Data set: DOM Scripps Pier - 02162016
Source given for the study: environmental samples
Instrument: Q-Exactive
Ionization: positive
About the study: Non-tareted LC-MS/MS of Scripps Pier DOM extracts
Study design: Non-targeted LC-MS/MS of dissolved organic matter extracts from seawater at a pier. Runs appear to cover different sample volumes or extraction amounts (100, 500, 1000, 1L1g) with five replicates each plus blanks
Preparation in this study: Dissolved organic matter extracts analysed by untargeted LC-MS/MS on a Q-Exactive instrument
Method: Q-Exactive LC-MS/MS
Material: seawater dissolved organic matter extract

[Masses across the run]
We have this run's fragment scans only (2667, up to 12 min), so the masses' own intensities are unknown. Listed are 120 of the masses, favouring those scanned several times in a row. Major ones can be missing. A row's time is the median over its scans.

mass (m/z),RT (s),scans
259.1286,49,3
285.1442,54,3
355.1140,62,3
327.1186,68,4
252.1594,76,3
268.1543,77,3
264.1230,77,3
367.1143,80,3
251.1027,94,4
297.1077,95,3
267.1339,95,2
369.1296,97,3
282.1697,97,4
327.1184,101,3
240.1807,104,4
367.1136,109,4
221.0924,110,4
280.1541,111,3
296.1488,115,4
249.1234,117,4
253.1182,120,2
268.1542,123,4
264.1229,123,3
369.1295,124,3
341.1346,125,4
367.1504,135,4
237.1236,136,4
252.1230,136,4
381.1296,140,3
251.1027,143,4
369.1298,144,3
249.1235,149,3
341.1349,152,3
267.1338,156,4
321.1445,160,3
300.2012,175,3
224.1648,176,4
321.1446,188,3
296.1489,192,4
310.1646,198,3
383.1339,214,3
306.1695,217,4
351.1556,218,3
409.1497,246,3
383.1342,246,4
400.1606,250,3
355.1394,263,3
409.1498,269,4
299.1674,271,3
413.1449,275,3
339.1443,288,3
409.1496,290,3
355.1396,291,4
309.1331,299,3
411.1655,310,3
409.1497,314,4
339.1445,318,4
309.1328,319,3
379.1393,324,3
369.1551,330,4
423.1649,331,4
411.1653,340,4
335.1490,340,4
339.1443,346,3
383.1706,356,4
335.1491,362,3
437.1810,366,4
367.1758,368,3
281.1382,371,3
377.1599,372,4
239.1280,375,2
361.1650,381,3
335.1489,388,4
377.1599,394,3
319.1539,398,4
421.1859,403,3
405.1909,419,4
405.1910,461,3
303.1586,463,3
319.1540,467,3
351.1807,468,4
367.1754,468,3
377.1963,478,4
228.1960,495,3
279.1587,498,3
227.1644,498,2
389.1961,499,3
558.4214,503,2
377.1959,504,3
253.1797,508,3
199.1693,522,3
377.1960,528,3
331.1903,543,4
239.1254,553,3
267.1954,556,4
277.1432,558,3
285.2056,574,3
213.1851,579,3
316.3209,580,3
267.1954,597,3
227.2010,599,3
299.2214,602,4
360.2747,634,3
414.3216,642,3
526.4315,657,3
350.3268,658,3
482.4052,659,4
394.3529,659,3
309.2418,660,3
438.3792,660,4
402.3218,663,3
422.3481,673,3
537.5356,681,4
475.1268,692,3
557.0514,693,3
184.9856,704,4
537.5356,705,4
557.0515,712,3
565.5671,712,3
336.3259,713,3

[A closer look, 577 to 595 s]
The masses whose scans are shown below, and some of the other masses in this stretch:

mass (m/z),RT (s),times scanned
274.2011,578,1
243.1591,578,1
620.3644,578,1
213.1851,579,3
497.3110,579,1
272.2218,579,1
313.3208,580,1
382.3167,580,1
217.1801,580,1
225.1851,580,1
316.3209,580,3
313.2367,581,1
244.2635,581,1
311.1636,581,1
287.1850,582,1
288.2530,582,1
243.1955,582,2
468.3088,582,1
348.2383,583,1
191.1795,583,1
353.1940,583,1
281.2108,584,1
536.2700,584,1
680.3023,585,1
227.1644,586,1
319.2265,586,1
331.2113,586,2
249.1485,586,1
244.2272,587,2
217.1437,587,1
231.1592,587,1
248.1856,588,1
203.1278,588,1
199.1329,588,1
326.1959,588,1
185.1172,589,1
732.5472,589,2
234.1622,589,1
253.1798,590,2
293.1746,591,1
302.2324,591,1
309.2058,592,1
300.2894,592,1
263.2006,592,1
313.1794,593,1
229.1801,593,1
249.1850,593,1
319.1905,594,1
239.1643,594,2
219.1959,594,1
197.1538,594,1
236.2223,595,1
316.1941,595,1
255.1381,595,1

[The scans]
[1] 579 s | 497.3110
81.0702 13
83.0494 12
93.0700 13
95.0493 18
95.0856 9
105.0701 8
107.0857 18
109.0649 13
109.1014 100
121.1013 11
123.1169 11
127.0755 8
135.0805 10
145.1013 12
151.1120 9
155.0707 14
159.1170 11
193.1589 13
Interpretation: Likely formula C27H44O8 ([M+H]+, ion C27H45O8+). Confidence 0.85.
Assigned peaks: 193.1589: C13H21O+; 159.1170: C12H15+; 155.0707: C8H11O3+; 151.1120: C10H15O+; 145.1013: C11H13+; 135.0805: C9H11O+; 127.0755: C7H11O2+; 123.1169: C9H15+; 121.1013: C9H13+; 109.1014: C8H13+; 109.0649: C7H9O+; 107.0857: C8H11+; 105.0701: C8H9+; 95.0856: C7H11+; 95.0493: C6H7O+; 93.0700: C7H9+; 83.0494: C5H7O+; 81.0702: C6H9+

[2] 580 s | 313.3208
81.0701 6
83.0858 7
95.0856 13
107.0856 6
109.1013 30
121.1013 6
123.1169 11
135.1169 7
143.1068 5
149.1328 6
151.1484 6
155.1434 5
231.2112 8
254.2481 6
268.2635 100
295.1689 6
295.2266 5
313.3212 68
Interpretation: Tentatively N-[3-(dimethylamino)propyl]tetradecanamide, CCCCCCCCCCCCCC(=O)NCCCN(C)C or a related isomer (C19H40N2O, [M+H]+). Confidence 0.56.
Assigned peaks: 313.3212: precursor; 268.2635: C17H34NO+ loss of C2H7N; 254.2481: C16H32NO+ loss of C3H9N; 155.1434: C10H19O+; 151.1484: C11H19+; 149.1328: C11H17+; 135.1169: C10H15+; 123.1169: C9H15+; 121.1013: C9H13+; 109.1013: C8H13+; 107.0856: C8H11+; 95.0856: C7H11+; 83.0858: C6H11+; 81.0701: C6H9+

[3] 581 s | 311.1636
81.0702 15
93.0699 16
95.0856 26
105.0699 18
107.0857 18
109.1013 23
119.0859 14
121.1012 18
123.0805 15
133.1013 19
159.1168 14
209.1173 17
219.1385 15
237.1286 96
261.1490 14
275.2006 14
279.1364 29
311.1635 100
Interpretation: Ion formula C20H23O3+; adduct and structure open. Confidence 1.00.
Assigned peaks: 311.1635: precursor; 261.1490: C16H21O3+ loss of C4H2; 237.1286: C17H17O+ loss of C3H6O2; 219.1385: C14H19O2+ loss of C6H4O; 209.1173: C12H17O3+; 159.1168: C12H15+; 133.1013: C10H13+; 123.0805: C8H11O+; 121.1012: C9H13+; 119.0859: C9H11+; 109.1013: C8H13+; 107.0857: C8H11+; 105.0699: C8H9+; 95.0856: C7H11+; 93.0699: C7H9+; 81.0702: C6H9+

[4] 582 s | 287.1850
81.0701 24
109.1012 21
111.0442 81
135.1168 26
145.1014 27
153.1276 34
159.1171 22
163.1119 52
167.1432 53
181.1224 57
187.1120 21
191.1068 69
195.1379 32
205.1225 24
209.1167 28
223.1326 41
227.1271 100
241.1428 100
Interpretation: Likely formula C15H26O5 ([M+H]+, ion C15H27O5+). Confidence 0.90.
Assigned peaks: 241.1428: C13H21O4+ loss of C2H6O; 227.1271: C12H19O4+ loss of C3H8O; 223.1326: C13H19O3+; 209.1167: C12H17O3+; 205.1225: C13H17O2+; 195.1379: C12H19O2+ loss of C3H8O3; 191.1068: C12H15O2+; 187.1120: C13H15O+; 181.1224: C11H17O2+; 167.1432: C11H19O+; 159.1171: C12H15+; 153.1276: C10H17O+; 145.1014: C11H13+; 135.1168: C10H15+; 111.0442: C6H7O2+; 109.1012: C8H13+; 81.0701: C6H9+

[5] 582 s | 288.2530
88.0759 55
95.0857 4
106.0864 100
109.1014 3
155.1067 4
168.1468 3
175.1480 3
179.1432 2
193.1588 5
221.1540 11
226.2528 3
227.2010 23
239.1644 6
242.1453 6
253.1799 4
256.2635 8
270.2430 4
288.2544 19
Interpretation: Formula C16H33NO3, ion [M+H]+. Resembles Lauryl diethanolamide (C(=O)(CCCCCCCCCCC)N(CCO)CCO) but not peak for peak; possibly an isomer. Chain, branch and double-bond positions are not determined.
Assigned peaks: 288.2544: precursor; 270.2430: C16H32NO2+ loss of H2O; 227.2010: C14H27O2+ loss of C2H7NO; 109.1014: C8H13+; 106.0864: C4H12NO2+; 95.0857: C7H11+; 88.0759: C4H10NO+

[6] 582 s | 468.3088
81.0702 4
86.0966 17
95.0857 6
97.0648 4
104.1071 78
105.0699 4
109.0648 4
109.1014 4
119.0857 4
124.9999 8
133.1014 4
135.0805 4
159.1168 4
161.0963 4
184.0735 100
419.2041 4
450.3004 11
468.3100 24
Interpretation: lysophosphatidylcholine; LPC 14:0; C22H46NO7P; [M+H]+.
Assigned peaks: 468.3100: precursor; 184.0735: C5H15NO4P+; 124.9999: C2H6O4P+; 109.0648: C7H9O+; 105.0699: C8H9+; 104.1071: C5H14NO+; 95.0857: C7H11+; 86.0966: C5H12N+; 81.0702: C6H9+

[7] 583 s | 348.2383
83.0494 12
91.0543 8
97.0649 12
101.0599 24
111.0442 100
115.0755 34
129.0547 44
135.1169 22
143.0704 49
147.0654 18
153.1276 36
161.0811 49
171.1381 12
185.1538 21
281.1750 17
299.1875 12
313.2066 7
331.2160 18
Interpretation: Likely formula C17H30O6 ([M+NH4]+, ion C17H34NO6+). Confidence 1.00. Likely class: Fatty Acyls.
Assigned peaks: 281.1750: C16H25O4+; 185.1538: C11H21O2+; 171.1381: C10H19O2+; 161.0811: C7H13O4+; 153.1276: C10H17O+; 147.0654: C6H11O4+; 143.0704: C7H11O3+; 135.1169: C10H15+; 129.0547: C6H9O3+; 115.0755: C6H11O2+; 111.0442: C6H7O2+; 101.0599: C5H9O2+; 97.0649: C6H9O+; 91.0543: C7H7+; 83.0494: C5H7O+

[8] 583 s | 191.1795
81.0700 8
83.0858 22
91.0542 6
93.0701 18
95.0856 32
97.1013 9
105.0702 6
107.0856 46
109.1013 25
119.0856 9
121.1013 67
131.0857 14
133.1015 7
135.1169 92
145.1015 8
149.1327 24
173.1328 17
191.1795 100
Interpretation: Ion formula C14H23+; adduct and structure open. Confidence 1.00.
Assigned peaks: 191.1795: precursor; 149.1327: C11H17+ loss of C3H6; 135.1169: C10H15+ loss of C4H8; 133.1015: C10H13+ loss of C4H10; 121.1013: C9H13+ loss of C5H10; 119.0856: C9H11+ loss of C5H12; 109.1013: C8H13+ loss of C6H10; 107.0856: C8H11+ loss of C6H12; 105.0702: C8H9+ loss of C6H14; 97.1013: C7H13+ loss of C7H10; 95.0856: C7H11+ loss of C7H12; 93.0701: C7H9+ loss of C7H14; 91.0542: C7H7+; 83.0858: C6H11+; 81.0700: C6H9+

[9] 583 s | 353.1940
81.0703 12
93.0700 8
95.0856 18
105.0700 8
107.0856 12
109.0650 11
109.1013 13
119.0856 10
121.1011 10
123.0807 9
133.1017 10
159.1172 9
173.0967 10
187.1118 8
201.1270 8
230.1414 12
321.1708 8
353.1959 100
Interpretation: Appears at about the same time as scan 7, and together they fit one molecule, C17H30O6, as [M+NH4]+ there and [M+Na]+ here. The ion is then C17H30NaO6+.
Assigned peaks: 353.1959: precursor; 201.1270: C14H17O+; 187.1118: C13H15O+; 173.0967: C12H13O+; 159.1172: C12H15+; 133.1017: C10H13+; 123.0807: C8H11O+; 121.1011: C9H13+; 119.0856: C9H11+; 109.1013: C8H13+; 109.0650: C7H9O+; 107.0856: C8H11+; 105.0700: C8H9+; 95.0856: C7H11+; 93.0700: C7H9+; 81.0703: C6H9+

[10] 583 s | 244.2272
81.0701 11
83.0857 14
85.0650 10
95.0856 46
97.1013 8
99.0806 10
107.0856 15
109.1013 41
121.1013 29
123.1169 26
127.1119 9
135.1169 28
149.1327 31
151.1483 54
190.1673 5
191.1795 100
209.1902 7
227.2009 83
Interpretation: Ion formula C14H30NO2+; adduct and structure open. Confidence 1.00.
Assigned peaks: 227.2009: C14H27O2+ loss of NH3; 209.1902: C14H25O+ loss of H2O + NH3; 191.1795: C14H23+ loss of 2 H2O + NH3; 151.1483: C11H19+; 149.1327: C11H17+; 127.1119: C8H15O+; 123.1169: C9H15+; 121.1013: C9H13+; 109.1013: C8H13+; 107.0856: C8H11+; 99.0806: C6H11O+; 97.1013: C7H13+; 95.0856: C7H11+; 85.0650: C5H9O+; 83.0857: C6H11+; 81.0701: C6H9+

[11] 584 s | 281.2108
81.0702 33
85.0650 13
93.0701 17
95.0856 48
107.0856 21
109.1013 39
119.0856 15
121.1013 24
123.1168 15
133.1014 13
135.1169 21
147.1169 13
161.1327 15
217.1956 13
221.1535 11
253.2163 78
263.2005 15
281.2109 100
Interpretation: Ion formula C17H29O3+; adduct and structure open. Confidence 1.00.
Assigned peaks: 281.2109: precursor; 263.2005: C17H27O2+ loss of H2O; 253.2163: C16H29O2+ loss of CO; 221.1535: C14H21O2+ loss of C3H8O; 217.1956: C16H25+ loss of CH2O2 + H2O; 161.1327: C12H17+; 147.1169: C11H15+; 135.1169: C10H15+; 133.1014: C10H13+; 123.1168: C9H15+; 121.1013: C9H13+; 119.0856: C9H11+; 109.1013: C8H13+; 107.0856: C8H11+; 95.0856: C7H11+; 93.0701: C7H9+; 85.0650: C5H9O+; 81.0702: C6H9+

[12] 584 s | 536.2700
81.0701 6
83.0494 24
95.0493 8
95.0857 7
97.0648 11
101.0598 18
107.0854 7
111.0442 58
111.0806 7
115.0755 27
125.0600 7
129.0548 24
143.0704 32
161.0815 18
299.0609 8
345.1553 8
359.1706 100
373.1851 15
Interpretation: Likely formula C24H38O12 ([M+NH4]+, ion C24H42NO12+). Confidence 0.98.
Assigned peaks: 373.1851: C18H29O8+; 359.1706: C17H27O8+; 345.1553: C16H25O8+; 299.0609: C9H15O11+; 161.0815: C7H13O4+; 143.0704: C7H11O3+; 129.0548: C6H9O3+; 125.0600: C7H9O2+; 115.0755: C6H11O2+; 111.0806: C7H11O+; 111.0442: C6H7O2+; 107.0854: C8H11+; 101.0598: C5H9O2+; 97.0648: C6H9O+; 95.0857: C7H11+; 95.0493: C6H7O+; 83.0494: C5H7O+; 81.0701: C6H9+

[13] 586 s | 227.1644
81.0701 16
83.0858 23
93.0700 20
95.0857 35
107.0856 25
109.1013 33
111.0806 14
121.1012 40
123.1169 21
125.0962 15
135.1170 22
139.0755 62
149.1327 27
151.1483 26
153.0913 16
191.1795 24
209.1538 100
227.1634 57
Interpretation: Ion formula C13H23O3+; adduct and structure open. Confidence 1.00.
Assigned peaks: 227.1634: precursor; 209.1538: C13H21O2+ loss of H2O; 153.0913: C9H13O2+ loss of C4H10O; 151.1483: C11H19+ loss of C2H4O3; 149.1327: C11H17+ loss of C2H6O3; 139.0755: C8H11O2+ loss of C5H12O; 135.1170: C10H15+ loss of C3H8O3; 125.0962: C8H13O+; 123.1169: C9H15+; 121.1012: C9H13+; 111.0806: C7H11O+; 109.1013: C8H13+; 107.0856: C8H11+; 95.0857: C7H11+; 93.0700: C7H9+; 83.0858: C6H11+; 81.0701: C6H9+

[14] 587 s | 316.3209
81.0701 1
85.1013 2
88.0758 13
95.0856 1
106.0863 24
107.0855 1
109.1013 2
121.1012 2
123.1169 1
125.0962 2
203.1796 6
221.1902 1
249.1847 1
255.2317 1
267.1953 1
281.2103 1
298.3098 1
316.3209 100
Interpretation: Ion formula C19H42NO2+; adduct and structure open. Confidence 1.00.
Assigned peaks: 316.3209: precursor; 298.3098: C19H40NO+ loss of H2O; 125.0962: C8H13O+; 123.1169: C9H15+; 121.1012: C9H13+; 109.1013: C8H13+; 95.0856: C7H11+; 85.1013: C6H13+

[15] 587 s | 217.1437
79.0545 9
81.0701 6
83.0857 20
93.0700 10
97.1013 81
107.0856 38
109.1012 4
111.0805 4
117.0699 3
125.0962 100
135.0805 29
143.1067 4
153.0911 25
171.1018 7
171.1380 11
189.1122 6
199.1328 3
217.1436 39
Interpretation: Ion formula C11H21O4+; adduct and structure open. Possibly formed in the source. Confidence 1.00.
Assigned peaks: 217.1436: precursor; 189.1122: C9H17O4+ loss of C2H4; 171.1380: C10H19O2+ loss of CH2O2; 171.1018: C9H15O3+ loss of C2H6O; 153.0911: C9H13O2+; 143.1067: C8H15O2+ loss of C3H6O2; 135.0805: C9H11O+; 125.0962: C8H13O+ loss of C3H8O3; 107.0856: C8H11+; 97.1013: C7H13+; 93.0700: C7H9+; 83.0857: C6H11+; 81.0701: C6H9+; 79.0545: C6H7+

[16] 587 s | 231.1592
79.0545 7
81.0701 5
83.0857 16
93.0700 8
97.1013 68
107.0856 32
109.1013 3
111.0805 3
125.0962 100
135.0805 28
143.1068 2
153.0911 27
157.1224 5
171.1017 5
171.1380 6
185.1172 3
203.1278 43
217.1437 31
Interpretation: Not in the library, but it fragments like Azelaic acid (O=C(O)CCCCCCCC(=O)O) offset by +42.0470 = +C3H6. Likely C12H22O4, observed as [M+H]+. The scaffold is a hypothesis.
Assigned peaks: 171.1017: C9H15O3+ loss of C3H8O; 153.0911: C9H13O2+; 143.1068: C8H15O2+ loss of C4H8O2; 135.0805: C9H11O+; 125.0962: C8H13O+; 111.0805: C7H11O+; 109.1013: C8H13+; 107.0856: C8H11+; 97.1013: C7H13+; 93.0700: C7H9+; 83.0857: C6H11+; 81.0701: C6H9+; 79.0545: C6H7+

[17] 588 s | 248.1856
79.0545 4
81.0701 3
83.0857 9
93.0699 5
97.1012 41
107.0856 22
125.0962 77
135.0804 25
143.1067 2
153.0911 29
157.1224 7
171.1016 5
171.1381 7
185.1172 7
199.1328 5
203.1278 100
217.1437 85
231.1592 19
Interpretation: Elutes with scan 16, and together they fit one molecule, C12H22O4, as [M+H]+ there and [M+NH4]+ here. Tentatively 9-O-ethyl 1-O-methyl nonanedioate, CCOC(=O)CCCCCCCC(=O)OC or a related isomer (C12H22O4, [M+NH4]+). Confidence 0.50. Likely class: Fatty Acyls.
Ranked candidates for C12H22O4 [M+NH4]+: 9-O-ethyl 1-O-methyl nonanedioate, CCOC(=O)CCCCCCCC(=O)OC (22%); 10-ethoxy-10-oxodecanoic acid, CCOC(=O)CCCCCCCCC(=O)O (5%); something else (73%)
Assigned peaks: 231.1592: C12H23O4+ loss of NH3; 217.1437: C11H21O4+ loss of CH5N; 203.1278: C10H19O4+ loss of C2H7N; 199.1328: C11H19O3+; 185.1172: C10H17O3+; 171.1381: C10H19O2+ loss of C2H7NO2; 171.1016: C9H15O3+; 157.1224: C9H17O2+ loss of C3H9NO2; 153.0911: C9H13O2+; 135.0804: C9H11O+; 125.0962: C8H13O+; 107.0856: C8H11+; 97.1012: C7H13+; 93.0699: C7H9+; 83.0857: C6H11+

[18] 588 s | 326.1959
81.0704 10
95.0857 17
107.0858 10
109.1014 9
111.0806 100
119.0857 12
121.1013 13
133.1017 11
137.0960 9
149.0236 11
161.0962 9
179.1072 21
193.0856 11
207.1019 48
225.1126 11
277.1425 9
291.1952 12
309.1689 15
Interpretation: Best ion formula, uncertain: C17H28NO5+. Confidence 0.88.
Assigned peaks: 309.1689: C17H25O5+ loss of NH3; 225.1126: C12H17O4+; 207.1019: C12H15O3+; 193.0856: C11H13O3+; 179.1072: C11H15O2+; 161.0962: C11H13O+; 149.0236: C8H5O3+; 137.0960: C9H13O+; 133.1017: C10H13+; 121.1013: C9H13+; 119.0857: C9H11+; 111.0806: C7H11O+; 109.1014: C8H13+; 107.0858: C8H11+; 95.0857: C7H11+; 81.0704: C6H9+

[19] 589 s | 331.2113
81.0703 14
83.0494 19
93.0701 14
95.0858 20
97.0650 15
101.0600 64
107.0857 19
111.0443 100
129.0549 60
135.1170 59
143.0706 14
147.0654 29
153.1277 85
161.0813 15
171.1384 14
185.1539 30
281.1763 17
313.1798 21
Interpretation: Elutes with scan 7, and the two masses fit one molecule, C17H30O6, as [M+NH4]+ there and [M+H]+ here. That would make the ion C17H31O6+.
Assigned peaks: 185.1539: C11H21O2+; 171.1384: C10H19O2+; 161.0813: C7H13O4+; 153.1277: C10H17O+; 147.0654: C6H11O4+; 143.0706: C7H11O3+; 135.1170: C10H15+; 129.0549: C6H9O3+; 111.0443: C6H7O2+; 107.0857: C8H11+; 101.0600: C5H9O2+; 97.0650: C6H9O+; 95.0858: C7H11+; 93.0701: C7H9+; 83.0494: C5H7O+; 81.0703: C6H9+

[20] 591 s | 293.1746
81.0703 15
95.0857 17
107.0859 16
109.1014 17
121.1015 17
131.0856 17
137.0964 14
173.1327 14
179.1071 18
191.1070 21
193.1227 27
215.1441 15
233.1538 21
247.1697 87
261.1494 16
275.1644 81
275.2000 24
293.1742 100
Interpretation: Level 3: related to the [M+H]+ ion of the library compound, CC(C(=O)O)=C1CCC2(C)CCC(=O)C(C)C2C1=O, with +C2H4 (+28.0313 Da). That gives C17H24O4 ([M+H]+). The link is tentative.
Assigned peaks: 293.1742: precursor; 275.1644: C17H23O3+ loss of H2O; 247.1697: C16H23O2+ loss of CH2O2; 233.1538: C15H21O2+ loss of C2H4O2; 191.1070: C12H15O2+; 179.1071: C11H15O2+; 173.1327: C13H17+; 137.0964: C9H13O+; 131.0856: C10H11+; 121.1015: C9H13+; 109.1014: C8H13+; 107.0859: C8H11+; 95.0857: C7H11+; 81.0703: C6H9+

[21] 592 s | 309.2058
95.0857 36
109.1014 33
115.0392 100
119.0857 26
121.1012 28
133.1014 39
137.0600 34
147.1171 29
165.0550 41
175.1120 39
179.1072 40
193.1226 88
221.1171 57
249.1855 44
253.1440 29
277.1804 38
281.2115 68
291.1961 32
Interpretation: Ion formula C18H29O4+; adduct and structure open. Confidence 0.99.
Assigned peaks: 291.1961: C18H27O3+ loss of H2O; 281.2115: C17H29O3+ loss of CO; 277.1804: C17H25O3+ loss of CH4O; 253.1440: C14H21O4+ loss of C4H8; 249.1855: C16H25O2+ loss of C2H4O2; 221.1171: C13H17O3+ loss of C5H12O; 193.1226: C12H17O2+; 179.1072: C11H15O2+; 175.1120: C12H15O+; 165.0550: C9H9O3+; 147.1171: C11H15+; 137.0600: C8H9O2+; 133.1014: C10H13+; 121.1012: C9H13+; 119.0857: C9H11+; 115.0392: C5H7O3+; 109.1014: C8H13+; 95.0857: C7H11+

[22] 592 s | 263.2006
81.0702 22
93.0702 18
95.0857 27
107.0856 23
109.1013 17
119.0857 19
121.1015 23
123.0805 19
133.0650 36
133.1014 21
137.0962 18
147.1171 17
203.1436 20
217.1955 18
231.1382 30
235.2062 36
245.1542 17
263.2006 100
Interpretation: Ion formula C17H27O2+; adduct and structure open. Possibly formed in the source. Confidence 1.00.
Assigned peaks: 263.2006: precursor; 235.2062: C16H27O+ loss of CO; 217.1955: C16H25+ loss of CH2O2; 203.1436: C14H19O+ loss of C3H8O; 147.1171: C11H15+; 137.0962: C9H13O+; 133.1014: C10H13+; 133.0650: C9H9O+; 123.0805: C8H11O+; 121.1015: C9H13+; 119.0857: C9H11+; 109.1013: C8H13+; 107.0856: C8H11+; 95.0857: C7H11+; 93.0702: C7H9+; 81.0702: C6H9+

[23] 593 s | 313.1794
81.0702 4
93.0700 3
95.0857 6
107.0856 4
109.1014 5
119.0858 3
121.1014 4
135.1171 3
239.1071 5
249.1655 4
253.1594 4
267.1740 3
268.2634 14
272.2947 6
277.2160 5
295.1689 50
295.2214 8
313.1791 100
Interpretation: Ion formula C20H25O3+; adduct and structure open. Confidence 1.00.
Assigned peaks: 313.1791: precursor; 295.1689: C20H23O2+ loss of H2O; 267.1740: C19H23O+ loss of CH2O2; 253.1594: C18H21O+ loss of C2H4O2; 239.1071: C16H15O2+ loss of C4H10O; 135.1171: C10H15+; 121.1014: C9H13+; 119.0858: C9H11+; 109.1014: C8H13+; 107.0856: C8H11+; 95.0857: C7H11+; 93.0700: C7H9+; 81.0702: C6H9+

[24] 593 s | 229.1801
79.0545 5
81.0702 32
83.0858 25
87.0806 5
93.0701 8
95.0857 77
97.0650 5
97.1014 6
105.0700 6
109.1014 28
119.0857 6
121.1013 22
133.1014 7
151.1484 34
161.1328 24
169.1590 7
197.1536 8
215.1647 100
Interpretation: Likely formula C13H24O3 ([M+H]+, ion C13H25O3+). Confidence 0.99. Likely class: Fatty Acyls.
Assigned peaks: 215.1647: C12H23O3+ loss of CH2; 197.1536: C12H21O2+ loss of CH4O; 169.1590: C11H21O+ loss of C2H4O2; 161.1328: C12H17+; 151.1484: C11H19+ loss of C2H6O3; 133.1014: C10H13+; 121.1013: C9H13+; 119.0857: C9H11+; 109.1014: C8H13+; 105.0700: C8H9+; 97.1014: C7H13+; 97.0650: C6H9O+; 95.0857: C7H11+; 93.0701: C7H9+; 87.0806: C5H11O+; 83.0858: C6H11+; 81.0702: C6H9+; 79.0545: C6H7+

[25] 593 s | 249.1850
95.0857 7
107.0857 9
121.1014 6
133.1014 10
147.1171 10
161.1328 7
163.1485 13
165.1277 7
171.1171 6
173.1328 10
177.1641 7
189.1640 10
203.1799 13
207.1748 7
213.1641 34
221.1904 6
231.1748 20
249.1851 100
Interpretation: Ion formula C16H25O2+; adduct and structure open. Confidence 1.00.
Assigned peaks: 249.1851: precursor; 231.1748: C16H23O+ loss of H2O; 221.1904: C15H25O+ loss of CO; 213.1641: C16H21+ loss of 2 H2O; 207.1748: C14H23O+ loss of C2H2O; 203.1799: C15H23+ loss of CH2O2; 189.1640: C14H21+ loss of C2H4O2; 177.1641: C13H21+ loss of C3H4O2; 173.1328: C13H17+ loss of C3H8O2; 171.1171: C13H15+; 165.1277: C11H17O+ loss of C5H8O; 163.1485: C12H19+ loss of C4H6O2; 161.1328: C12H17+ loss of C4H8O2; 147.1171: C11H15+; 133.1014: C10H13+; 121.1014: C9H13+; 107.0857: C8H11+; 95.0857: C7H11+

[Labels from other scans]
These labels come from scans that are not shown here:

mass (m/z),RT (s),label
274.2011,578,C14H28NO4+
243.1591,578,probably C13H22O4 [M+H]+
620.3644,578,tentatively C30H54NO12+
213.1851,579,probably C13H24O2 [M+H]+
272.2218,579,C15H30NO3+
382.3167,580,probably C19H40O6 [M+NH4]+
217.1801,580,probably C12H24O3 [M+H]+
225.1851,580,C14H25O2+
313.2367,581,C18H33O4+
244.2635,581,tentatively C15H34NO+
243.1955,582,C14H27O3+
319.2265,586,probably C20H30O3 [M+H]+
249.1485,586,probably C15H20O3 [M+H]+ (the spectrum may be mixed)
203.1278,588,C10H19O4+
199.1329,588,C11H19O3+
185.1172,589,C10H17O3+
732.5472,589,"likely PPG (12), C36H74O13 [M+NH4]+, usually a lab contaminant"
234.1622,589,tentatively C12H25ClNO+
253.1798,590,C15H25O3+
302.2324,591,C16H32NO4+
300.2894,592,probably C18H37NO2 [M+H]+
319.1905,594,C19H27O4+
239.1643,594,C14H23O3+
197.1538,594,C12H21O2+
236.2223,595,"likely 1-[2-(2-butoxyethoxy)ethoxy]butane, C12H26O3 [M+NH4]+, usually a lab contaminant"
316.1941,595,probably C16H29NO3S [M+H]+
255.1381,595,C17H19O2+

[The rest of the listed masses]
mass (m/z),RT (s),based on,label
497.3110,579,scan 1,probably C27H44O8 [M+H]+
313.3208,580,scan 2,"tentatively N-[3-(dimethylamino)propyl]tetradecanamide or an isomer, C19H40N2O [M+H]+, usually a lab contaminant"
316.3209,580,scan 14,C19H42NO2+
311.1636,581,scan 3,C20H23O3+
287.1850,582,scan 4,probably C15H26O5 [M+H]+
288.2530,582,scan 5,"tentatively Lauryl diethanolamide or an isomer, C16H33NO3 [M+H]+, usually a lab contaminant"
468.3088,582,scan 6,"LPC 14:0, C22H46NO7P [M+H]+"
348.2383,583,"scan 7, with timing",probably [M+NH4]+ of the molecule that gives 331.2113 (C17H30O6)
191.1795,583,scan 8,C14H23+
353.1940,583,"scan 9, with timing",probably [M+Na]+ of the molecule that gives 331.2113 (C17H30O6)
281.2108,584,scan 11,C17H29O3+
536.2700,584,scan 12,probably C24H38O12 [M+NH4]+
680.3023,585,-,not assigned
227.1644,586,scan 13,C13H23O3+
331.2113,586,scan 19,probably C17H30O6 [M+H]+
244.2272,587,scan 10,C14H30NO2+
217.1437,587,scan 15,C11H21O4+
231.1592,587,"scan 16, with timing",probably [M+H]+ of the molecule that gives 248.1856 (tentatively 9-O-ethyl 1-O-methyl nonanedioate or an isomer)
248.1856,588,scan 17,"tentatively 9-O-ethyl 1-O-methyl nonanedioate or an isomer, C12H22O4 [M+NH4]+"
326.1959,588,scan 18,tentatively C17H28NO5+
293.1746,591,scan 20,probably C17H24O4 [M+H]+
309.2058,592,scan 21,C18H29O4+
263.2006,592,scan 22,C17H27O2+
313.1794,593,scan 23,C20H25O3+
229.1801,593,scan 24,probably C13H24O3 [M+H]+
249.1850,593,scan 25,C16H25O2+
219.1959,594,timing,"probably [M+H]+ of the molecule that gives 236.2223 (likely 1-[2-(2-butoxyethoxy)ethoxy]butane), usually a lab contaminant"

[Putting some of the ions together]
- At 586 s, 3 masses probably come from one molecule, C17H30O6: 331.2113 [M+H]+, 353.1940 [M+Na]+ and 348.2383 [M+NH4]+.
- At 588 s, 2 masses probably come from one molecule, tentatively 9-O-ethyl 1-O-methyl nonanedioate or an isomer (C12H22O4): 248.1856 [M+NH4]+ and 231.1592 [M+H]+.
- At 595 s, 2 masses probably come from one molecule, likely 1-[2-(2-butoxyethoxy)ethoxy]butane (C12H26O3), usually a lab contaminant: 236.2223 [M+NH4]+ and 219.1959 [M+H]+.